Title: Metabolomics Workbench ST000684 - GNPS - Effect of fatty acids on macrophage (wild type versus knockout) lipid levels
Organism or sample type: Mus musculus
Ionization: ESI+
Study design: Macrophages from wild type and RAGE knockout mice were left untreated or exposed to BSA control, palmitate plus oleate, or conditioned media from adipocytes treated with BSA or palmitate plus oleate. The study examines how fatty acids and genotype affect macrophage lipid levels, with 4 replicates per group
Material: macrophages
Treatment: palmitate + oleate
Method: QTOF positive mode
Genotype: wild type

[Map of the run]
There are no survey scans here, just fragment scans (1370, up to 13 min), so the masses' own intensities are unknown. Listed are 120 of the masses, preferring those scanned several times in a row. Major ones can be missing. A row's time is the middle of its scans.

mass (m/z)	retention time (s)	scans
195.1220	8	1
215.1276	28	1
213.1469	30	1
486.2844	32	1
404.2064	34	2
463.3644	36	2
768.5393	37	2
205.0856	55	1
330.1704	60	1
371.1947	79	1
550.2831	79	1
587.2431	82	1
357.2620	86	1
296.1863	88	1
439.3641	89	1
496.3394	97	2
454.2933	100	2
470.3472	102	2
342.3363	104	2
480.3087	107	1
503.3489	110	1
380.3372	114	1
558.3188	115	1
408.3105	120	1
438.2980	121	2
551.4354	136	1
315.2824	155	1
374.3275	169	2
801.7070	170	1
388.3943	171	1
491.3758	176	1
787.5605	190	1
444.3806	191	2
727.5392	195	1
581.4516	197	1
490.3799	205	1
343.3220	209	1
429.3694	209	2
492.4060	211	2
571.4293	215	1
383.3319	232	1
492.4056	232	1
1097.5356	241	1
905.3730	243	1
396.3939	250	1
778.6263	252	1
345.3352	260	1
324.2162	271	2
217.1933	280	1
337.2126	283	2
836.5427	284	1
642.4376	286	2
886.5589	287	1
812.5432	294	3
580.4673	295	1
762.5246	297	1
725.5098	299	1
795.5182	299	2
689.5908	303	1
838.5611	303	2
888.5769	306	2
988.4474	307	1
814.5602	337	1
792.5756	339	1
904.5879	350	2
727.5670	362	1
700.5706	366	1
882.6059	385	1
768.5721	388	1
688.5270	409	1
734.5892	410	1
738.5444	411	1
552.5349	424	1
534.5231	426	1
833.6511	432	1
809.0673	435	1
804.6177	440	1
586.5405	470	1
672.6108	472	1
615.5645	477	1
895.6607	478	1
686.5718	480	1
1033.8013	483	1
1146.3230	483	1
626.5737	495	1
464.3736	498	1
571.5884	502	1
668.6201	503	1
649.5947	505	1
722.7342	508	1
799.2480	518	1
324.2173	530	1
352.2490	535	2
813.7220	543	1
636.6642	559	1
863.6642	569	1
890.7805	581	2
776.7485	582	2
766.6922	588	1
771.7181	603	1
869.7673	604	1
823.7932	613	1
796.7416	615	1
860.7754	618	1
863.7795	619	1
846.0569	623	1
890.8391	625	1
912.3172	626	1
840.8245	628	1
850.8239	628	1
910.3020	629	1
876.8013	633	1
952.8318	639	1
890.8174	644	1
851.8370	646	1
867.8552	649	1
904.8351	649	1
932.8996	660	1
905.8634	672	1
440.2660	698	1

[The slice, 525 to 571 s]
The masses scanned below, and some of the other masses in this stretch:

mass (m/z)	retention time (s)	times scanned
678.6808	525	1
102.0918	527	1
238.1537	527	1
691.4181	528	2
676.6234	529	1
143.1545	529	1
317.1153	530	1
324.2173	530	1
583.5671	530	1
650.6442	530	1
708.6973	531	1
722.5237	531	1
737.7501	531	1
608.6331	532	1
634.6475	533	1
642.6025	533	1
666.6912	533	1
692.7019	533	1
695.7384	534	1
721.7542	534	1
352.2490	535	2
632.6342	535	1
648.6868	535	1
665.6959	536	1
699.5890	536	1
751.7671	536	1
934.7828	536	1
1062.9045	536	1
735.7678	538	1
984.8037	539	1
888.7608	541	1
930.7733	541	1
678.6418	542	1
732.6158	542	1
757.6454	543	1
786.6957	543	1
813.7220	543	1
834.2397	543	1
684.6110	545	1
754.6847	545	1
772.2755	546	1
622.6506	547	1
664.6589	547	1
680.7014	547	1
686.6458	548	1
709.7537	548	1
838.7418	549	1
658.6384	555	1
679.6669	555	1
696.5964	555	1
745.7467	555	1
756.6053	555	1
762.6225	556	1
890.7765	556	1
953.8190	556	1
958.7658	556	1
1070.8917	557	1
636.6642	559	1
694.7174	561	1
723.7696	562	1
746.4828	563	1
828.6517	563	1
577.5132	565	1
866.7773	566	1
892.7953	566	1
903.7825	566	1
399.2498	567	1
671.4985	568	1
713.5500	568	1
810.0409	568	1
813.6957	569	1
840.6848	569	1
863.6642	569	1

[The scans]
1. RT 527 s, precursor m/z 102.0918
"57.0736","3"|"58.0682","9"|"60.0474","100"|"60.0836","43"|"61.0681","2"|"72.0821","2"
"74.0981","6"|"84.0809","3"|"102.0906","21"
Best ion formula, uncertain: C5H12NO+.

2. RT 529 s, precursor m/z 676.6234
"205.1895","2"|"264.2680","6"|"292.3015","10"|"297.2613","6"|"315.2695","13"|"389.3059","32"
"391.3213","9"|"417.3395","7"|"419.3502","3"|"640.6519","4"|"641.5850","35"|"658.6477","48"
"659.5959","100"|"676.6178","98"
Losses from the precursor: NH3 to 659.5959, H2O + NH3 to 641.5850.

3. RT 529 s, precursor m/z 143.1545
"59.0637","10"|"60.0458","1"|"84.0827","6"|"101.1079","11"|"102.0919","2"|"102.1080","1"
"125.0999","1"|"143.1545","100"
Likely formula C8H18N2 ([M+H]+, ion C8H19N2+).

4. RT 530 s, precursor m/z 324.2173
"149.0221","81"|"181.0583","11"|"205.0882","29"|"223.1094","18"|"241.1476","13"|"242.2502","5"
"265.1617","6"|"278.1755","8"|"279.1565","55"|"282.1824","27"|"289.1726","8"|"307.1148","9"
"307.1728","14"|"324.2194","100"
Best ion formula, uncertain: C18H30NO4+. A better scan would help confirm this.

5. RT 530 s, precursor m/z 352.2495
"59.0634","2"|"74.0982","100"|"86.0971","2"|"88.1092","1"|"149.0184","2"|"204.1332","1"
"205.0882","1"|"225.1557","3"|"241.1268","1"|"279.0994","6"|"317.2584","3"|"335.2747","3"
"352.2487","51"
Composition C20H34NO4+; not identified further. A better scan would help confirm this.

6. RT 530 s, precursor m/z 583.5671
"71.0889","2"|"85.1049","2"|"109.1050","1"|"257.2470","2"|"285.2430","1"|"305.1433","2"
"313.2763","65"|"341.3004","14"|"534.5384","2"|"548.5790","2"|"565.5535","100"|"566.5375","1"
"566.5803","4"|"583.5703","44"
Best ion formula, uncertain: C37H75O4+. Another ion of the same compound would help confirm this.
Peaks: m/z 565.5535 C37H73O3+ loss of H2O | m/z 583.5703 C37H75O4+ precursor

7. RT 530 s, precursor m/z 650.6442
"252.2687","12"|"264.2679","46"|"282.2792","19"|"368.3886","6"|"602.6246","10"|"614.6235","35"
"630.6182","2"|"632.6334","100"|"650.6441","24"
Lipid: Cer 18:1;O2/24:0 (C42H83NO3, [M+H]+).
Peaks: m/z 252.2687 C17H34N+ | m/z 264.2679 C18H34N+ | m/z 282.2792 C18H36NO+ | m/z 368.3886 C24H50NO+ | m/z 602.6246 C41H80NO+ loss of CH4O2 | m/z 614.6235 C42H80NO+ loss of 2 H2O | m/z 632.6334 C42H82NO2+ loss of H2O | m/z 650.6441 C42H84NO3+ precursor

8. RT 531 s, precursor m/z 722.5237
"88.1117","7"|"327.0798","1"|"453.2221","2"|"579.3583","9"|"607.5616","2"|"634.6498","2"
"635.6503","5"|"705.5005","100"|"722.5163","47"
Fragments with one fitting formula: 88.1117 C5H14N+. Formula candidates: C47H68N3O3+ 0.16.

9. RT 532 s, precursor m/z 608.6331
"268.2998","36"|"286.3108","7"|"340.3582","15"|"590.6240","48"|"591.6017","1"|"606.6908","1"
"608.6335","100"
Composition C40H82NO2+; not identified further.
Peaks: m/z 268.2998 C18H38N+ | m/z 286.3108 C18H40NO+ | m/z 340.3582 C22H46NO+ | m/z 590.6240 C40H80NO+ loss of H2O | m/z 608.6335 C40H82NO2+ precursor

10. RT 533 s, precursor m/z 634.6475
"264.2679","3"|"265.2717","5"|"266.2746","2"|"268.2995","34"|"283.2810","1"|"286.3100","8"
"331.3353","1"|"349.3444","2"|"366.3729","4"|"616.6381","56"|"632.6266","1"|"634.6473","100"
Composition C42H84NO2+; not identified further.
Peaks: m/z 264.2679 C18H34N+ | m/z 268.2995 C18H38N+ | m/z 286.3100 C18H40NO+ | m/z 366.3729 C24H48NO+ | m/z 616.6381 C42H82NO+ loss of H2O | m/z 634.6473 C42H84NO2+ precursor

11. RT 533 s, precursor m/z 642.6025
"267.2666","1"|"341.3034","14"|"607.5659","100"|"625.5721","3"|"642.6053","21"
Best ion formula, uncertain: C39H80NO5+.
Peaks: m/z 341.3034 C21H41O3+ | m/z 607.5659 C39H75O4+ loss of H2O + NH3 | m/z 642.6053 C39H80NO5+ precursor

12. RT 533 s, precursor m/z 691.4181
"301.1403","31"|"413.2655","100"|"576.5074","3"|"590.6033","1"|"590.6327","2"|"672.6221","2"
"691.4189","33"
Best ion formula, uncertain: C40H60NaO8+.
Peaks: m/z 301.1403 C16H22NaO4+ | m/z 691.4189 C40H60NaO8+ precursor

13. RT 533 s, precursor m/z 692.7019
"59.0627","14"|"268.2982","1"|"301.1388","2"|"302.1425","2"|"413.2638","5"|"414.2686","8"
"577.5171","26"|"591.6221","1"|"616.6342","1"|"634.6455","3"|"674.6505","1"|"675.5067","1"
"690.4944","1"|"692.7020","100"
Best ion formula, uncertain: C44H90N3O2+. Another ion of the same compound would help confirm this.

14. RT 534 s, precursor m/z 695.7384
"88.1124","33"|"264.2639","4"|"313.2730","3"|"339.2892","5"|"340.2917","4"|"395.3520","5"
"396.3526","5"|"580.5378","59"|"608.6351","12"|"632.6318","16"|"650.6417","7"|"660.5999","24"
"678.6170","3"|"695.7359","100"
Likely inorganic or metal-containing ion.

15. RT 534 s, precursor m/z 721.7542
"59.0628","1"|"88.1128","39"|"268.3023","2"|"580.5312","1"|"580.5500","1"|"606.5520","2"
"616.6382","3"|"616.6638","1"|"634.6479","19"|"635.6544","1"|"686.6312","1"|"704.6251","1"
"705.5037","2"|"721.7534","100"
Fragments with one fitting formula: 88.1128 C5H14N+. Formula candidates: C47H97N2O2+ 0.31.

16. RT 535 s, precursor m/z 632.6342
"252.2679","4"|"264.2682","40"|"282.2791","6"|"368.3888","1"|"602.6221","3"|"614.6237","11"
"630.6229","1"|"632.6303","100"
Appears at about the same time as scan 7, and together they fit one molecule, C42H83NO3, as [M+H]+ there and [M+H-H2O]+ here. The ion is then C42H82NO2+.
Peaks: m/z 252.2679 C17H34N+ | m/z 264.2682 C18H34N+ | m/z 282.2791 C18H36NO+ | m/z 602.6221 C41H80NO+ loss of CH2O | m/z 614.6237 C42H80NO+ loss of H2O

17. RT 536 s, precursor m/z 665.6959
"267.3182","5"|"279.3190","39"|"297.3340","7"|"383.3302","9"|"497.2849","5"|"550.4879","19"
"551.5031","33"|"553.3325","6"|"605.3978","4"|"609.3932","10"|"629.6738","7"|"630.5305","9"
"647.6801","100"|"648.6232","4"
Likely inorganic or metal-containing ion.

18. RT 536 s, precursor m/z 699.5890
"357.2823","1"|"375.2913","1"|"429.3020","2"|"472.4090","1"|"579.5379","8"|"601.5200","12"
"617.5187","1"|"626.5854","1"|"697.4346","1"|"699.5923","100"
Likely inorganic or metal-containing ion.

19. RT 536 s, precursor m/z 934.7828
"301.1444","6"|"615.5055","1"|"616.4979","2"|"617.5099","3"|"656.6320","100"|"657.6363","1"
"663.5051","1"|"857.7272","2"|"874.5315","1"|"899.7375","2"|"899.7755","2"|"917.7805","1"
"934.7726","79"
Best ion formula, uncertain: C60H104NO6+.
Peaks: m/z 301.1444 C18H21O4+ | m/z 656.6320 C44H82NO2+

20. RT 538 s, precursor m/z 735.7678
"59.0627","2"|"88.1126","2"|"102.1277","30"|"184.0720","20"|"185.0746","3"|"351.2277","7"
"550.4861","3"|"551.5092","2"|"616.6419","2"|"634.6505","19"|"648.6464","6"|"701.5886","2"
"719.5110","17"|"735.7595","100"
Fragments with one fitting formula: 102.1277 C6H16N+, 88.1126 C5H14N+.

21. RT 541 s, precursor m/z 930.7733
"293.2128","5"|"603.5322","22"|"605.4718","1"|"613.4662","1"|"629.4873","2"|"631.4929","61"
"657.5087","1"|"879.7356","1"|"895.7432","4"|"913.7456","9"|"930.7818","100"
Losses from the precursor: NH3 to 913.7456. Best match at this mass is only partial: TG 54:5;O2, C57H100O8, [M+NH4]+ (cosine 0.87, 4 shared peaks).

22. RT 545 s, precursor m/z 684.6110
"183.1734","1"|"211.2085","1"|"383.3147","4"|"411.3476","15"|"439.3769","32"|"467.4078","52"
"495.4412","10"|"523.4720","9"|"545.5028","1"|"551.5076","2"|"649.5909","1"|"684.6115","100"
Level 3: TG 38:0 | C41H78O6 | [M+NH4]+. Only the total of carbons and double bonds is known.
Peaks: m/z 383.3147 C23H43O4+ | m/z 411.3476 C25H47O4+ | m/z 439.3769 C27H51O4+ | m/z 467.4078 C29H55O4+ | m/z 495.4412 C31H59O4+ loss of C10H23NO2 | m/z 523.4720 C33H63O4+ loss of C8H19NO2 | m/z 684.6115 C41H82NO6+ precursor

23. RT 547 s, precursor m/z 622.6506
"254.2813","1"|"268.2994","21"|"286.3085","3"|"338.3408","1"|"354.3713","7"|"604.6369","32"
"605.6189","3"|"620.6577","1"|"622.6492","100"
Likely formula C41H83NO2 ([M+H]+, ion C41H84NO2+).
Peaks: m/z 268.2994 C18H38N+ | m/z 286.3085 C18H40NO+ | m/z 354.3713 C23H48NO+ | m/z 604.6369 C41H82NO+ loss of H2O | m/z 605.6189 C41H81O2+ loss of NH3 | m/z 622.6492 C41H84NO2+ precursor
Ranked candidates for C41H83NO2 [M+H]+: CCCCCCCCCCCCCCCCCCCCCCC(=O)NC(C)C(O)CCCCCCCCCCCCCCC (in silico) (0.19) | something else (0.81)

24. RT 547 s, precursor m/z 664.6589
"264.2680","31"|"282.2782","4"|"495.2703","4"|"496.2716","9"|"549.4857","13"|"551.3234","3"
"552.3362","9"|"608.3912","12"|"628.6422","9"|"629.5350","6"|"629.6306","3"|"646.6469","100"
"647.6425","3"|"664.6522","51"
[M+H]+ of Cer 18:1;O2/25:0, C43H85NO3 (rule-based lipid annotation).
Peaks: m/z 264.2680 C18H34N+ | m/z 282.2782 C18H36NO+ | m/z 628.6422 C43H82NO+ loss of 2 H2O | m/z 646.6469 C43H84NO2+ loss of H2O | m/z 664.6522 C43H86NO3+ precursor

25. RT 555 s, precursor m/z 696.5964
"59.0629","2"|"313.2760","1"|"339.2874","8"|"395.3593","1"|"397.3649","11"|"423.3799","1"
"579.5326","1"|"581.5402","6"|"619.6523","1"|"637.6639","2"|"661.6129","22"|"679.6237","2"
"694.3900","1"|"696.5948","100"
Best ion formula, uncertain: C45H78NO4+. Class: Steroids and steroid derivatives. A better scan would help confirm this.
Peaks: m/z 339.2874 C21H39O3+ | m/z 397.3649 C25H49O3+ | m/z 696.5948 C45H78NO4+ precursor

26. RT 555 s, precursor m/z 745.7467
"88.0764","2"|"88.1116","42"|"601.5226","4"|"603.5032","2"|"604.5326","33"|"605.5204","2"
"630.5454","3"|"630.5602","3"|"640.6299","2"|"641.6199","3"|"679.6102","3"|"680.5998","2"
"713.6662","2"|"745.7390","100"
Fragments with one fitting formula: 88.1116 C5H14N+, 88.0764 C4H10NO+.

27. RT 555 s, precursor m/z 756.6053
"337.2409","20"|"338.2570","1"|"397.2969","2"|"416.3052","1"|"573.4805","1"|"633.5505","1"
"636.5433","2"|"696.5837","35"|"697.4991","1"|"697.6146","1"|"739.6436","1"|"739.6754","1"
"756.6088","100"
Losses from the precursor: C2H4O2 to 696.5837. Formula candidates: C47H83NO4P+ 0.10.

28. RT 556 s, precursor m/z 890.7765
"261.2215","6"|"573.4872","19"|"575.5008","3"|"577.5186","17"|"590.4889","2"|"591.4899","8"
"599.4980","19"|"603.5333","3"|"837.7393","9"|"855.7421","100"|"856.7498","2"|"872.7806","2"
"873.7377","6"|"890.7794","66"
Likely formula C55H100O7 ([M+NH4]+, ion C55H104NO7+). Class: Glycerolipids.
Peaks: m/z 261.2215 C18H29O+ | m/z 573.4872 C37H65O4+ | m/z 577.5186 C37H69O4+ | m/z 855.7421 C55H99O6+ loss of H2O + NH3 | m/z 890.7794 C55H104NO7+ precursor

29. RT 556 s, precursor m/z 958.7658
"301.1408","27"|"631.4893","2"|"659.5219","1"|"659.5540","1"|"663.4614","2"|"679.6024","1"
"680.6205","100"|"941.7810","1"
Best ion formula, uncertain: C56H105NNaO9+. Another ion of the same compound would help confirm this.
Peaks: m/z 301.1408 C16H22NaO4+ | m/z 680.6205 C42H82NO5+

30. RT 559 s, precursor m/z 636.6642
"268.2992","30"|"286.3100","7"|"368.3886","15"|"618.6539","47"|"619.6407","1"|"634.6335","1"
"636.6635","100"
Composition C42H86NO2+; not identified further.
Peaks: m/z 268.2992 C18H38N+ | m/z 286.3100 C18H40NO+ | m/z 368.3886 C24H50NO+ | m/z 618.6539 C42H84NO+ loss of H2O | m/z 636.6635 C42H86NO2+ precursor

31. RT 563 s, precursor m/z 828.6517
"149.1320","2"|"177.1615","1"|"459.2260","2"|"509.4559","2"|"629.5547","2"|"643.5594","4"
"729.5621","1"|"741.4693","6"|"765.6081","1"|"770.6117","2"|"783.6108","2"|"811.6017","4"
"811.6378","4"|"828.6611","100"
Fragments with one fitting formula: 149.1320 C11H17+.

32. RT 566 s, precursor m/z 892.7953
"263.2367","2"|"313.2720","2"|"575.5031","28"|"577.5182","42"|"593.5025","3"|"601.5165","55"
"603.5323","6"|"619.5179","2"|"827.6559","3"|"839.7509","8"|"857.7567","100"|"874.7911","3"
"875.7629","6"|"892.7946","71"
Likely formula C55H102O7 ([M+NH4]+, ion C55H106NO7+).
Peaks: m/z 575.5031 C37H67O4+ | m/z 577.5182 C37H69O4+ | m/z 603.5323 C39H71O4+ | m/z 839.7509 C55H99O5+ loss of 2 H2O + NH3 | m/z 857.7567 C55H101O6+ loss of H2O + NH3 | m/z 892.7946 C55H106NO7+ precursor

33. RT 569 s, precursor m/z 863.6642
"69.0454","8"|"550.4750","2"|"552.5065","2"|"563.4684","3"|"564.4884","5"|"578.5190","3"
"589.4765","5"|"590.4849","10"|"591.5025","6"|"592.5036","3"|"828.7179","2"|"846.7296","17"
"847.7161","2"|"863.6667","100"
Fragments with one fitting formula: 69.0454 C3H5N2+.

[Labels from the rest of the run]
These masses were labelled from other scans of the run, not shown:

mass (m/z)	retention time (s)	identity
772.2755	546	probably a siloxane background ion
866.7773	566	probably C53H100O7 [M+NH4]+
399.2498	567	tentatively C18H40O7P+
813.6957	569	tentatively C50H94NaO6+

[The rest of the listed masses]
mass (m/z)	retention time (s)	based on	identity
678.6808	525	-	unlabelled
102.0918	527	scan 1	tentatively C5H12NO+
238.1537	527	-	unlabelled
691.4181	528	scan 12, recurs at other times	tentatively C40H60NaO8+ (perhaps background, or a peak's tail)
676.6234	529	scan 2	unlabelled
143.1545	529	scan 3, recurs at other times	probably C8H18N2 [M+H]+ (perhaps background, or a peak's tail)
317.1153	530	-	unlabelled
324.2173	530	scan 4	tentatively C18H30NO4+
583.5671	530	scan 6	tentatively C37H75O4+
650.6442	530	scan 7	Cer 18:1;O2/24:0, C42H83NO3 [M+H]+
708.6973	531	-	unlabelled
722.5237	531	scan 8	unlabelled
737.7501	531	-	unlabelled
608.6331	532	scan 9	C40H82NO2+
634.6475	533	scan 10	C42H84NO2+
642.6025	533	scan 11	tentatively C39H80NO5+
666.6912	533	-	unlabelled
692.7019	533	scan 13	tentatively C44H90N3O2+
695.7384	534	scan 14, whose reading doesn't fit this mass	unlabelled
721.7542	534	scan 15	unlabelled
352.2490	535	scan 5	probably C20H34NO4+
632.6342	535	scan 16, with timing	probably [M+H-H2O]+ of the molecule that gives 650.6442 (Cer 18:1;O2/24:0)
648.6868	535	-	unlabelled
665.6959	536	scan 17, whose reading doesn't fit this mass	unlabelled
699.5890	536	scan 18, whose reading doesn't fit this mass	unlabelled
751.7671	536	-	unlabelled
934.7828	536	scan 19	tentatively C60H104NO6+
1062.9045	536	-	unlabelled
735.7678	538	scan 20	unlabelled
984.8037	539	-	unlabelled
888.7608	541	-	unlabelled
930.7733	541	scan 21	unlabelled
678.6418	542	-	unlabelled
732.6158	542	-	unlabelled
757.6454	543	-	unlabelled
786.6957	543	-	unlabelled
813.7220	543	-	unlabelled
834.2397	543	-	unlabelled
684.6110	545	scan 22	TG 38:0, C41H78O6 [M+NH4]+
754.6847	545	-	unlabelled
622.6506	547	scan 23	probably C41H83NO2 [M+H]+
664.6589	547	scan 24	Cer 18:1;O2/25:0, C43H85NO3 [M+H]+
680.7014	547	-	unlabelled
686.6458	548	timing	probably [M+Na]+ of the molecule that gives 664.6589 (Cer 18:1;O2/25:0)
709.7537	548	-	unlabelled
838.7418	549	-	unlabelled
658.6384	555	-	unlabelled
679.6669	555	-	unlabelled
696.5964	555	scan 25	tentatively C45H78NO4+
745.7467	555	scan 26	unlabelled
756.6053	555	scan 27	unlabelled
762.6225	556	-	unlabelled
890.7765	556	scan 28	probably C55H100O7 [M+NH4]+
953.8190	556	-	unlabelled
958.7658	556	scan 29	tentatively C56H105NNaO9+
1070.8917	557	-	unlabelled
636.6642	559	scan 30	C42H86NO2+
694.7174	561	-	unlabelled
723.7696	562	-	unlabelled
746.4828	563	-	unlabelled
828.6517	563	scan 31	unlabelled
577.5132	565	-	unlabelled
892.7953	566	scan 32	probably C55H102O7 [M+NH4]+
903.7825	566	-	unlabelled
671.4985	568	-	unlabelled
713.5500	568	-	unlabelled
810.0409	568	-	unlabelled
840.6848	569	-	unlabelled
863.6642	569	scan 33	unlabelled

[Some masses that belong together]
- At 530 s, 2 masses probably come from one molecule, Cer 18:1;O2/24:0 (C42H83NO3): 650.6442 [M+H]+ and 632.6342 [M+H-H2O]+.
- At 547 s, 2 masses probably come from one molecule, Cer 18:1;O2/25:0 (C43H85NO3): 664.6589 [M+H]+ and 686.6458 [M+Na]+.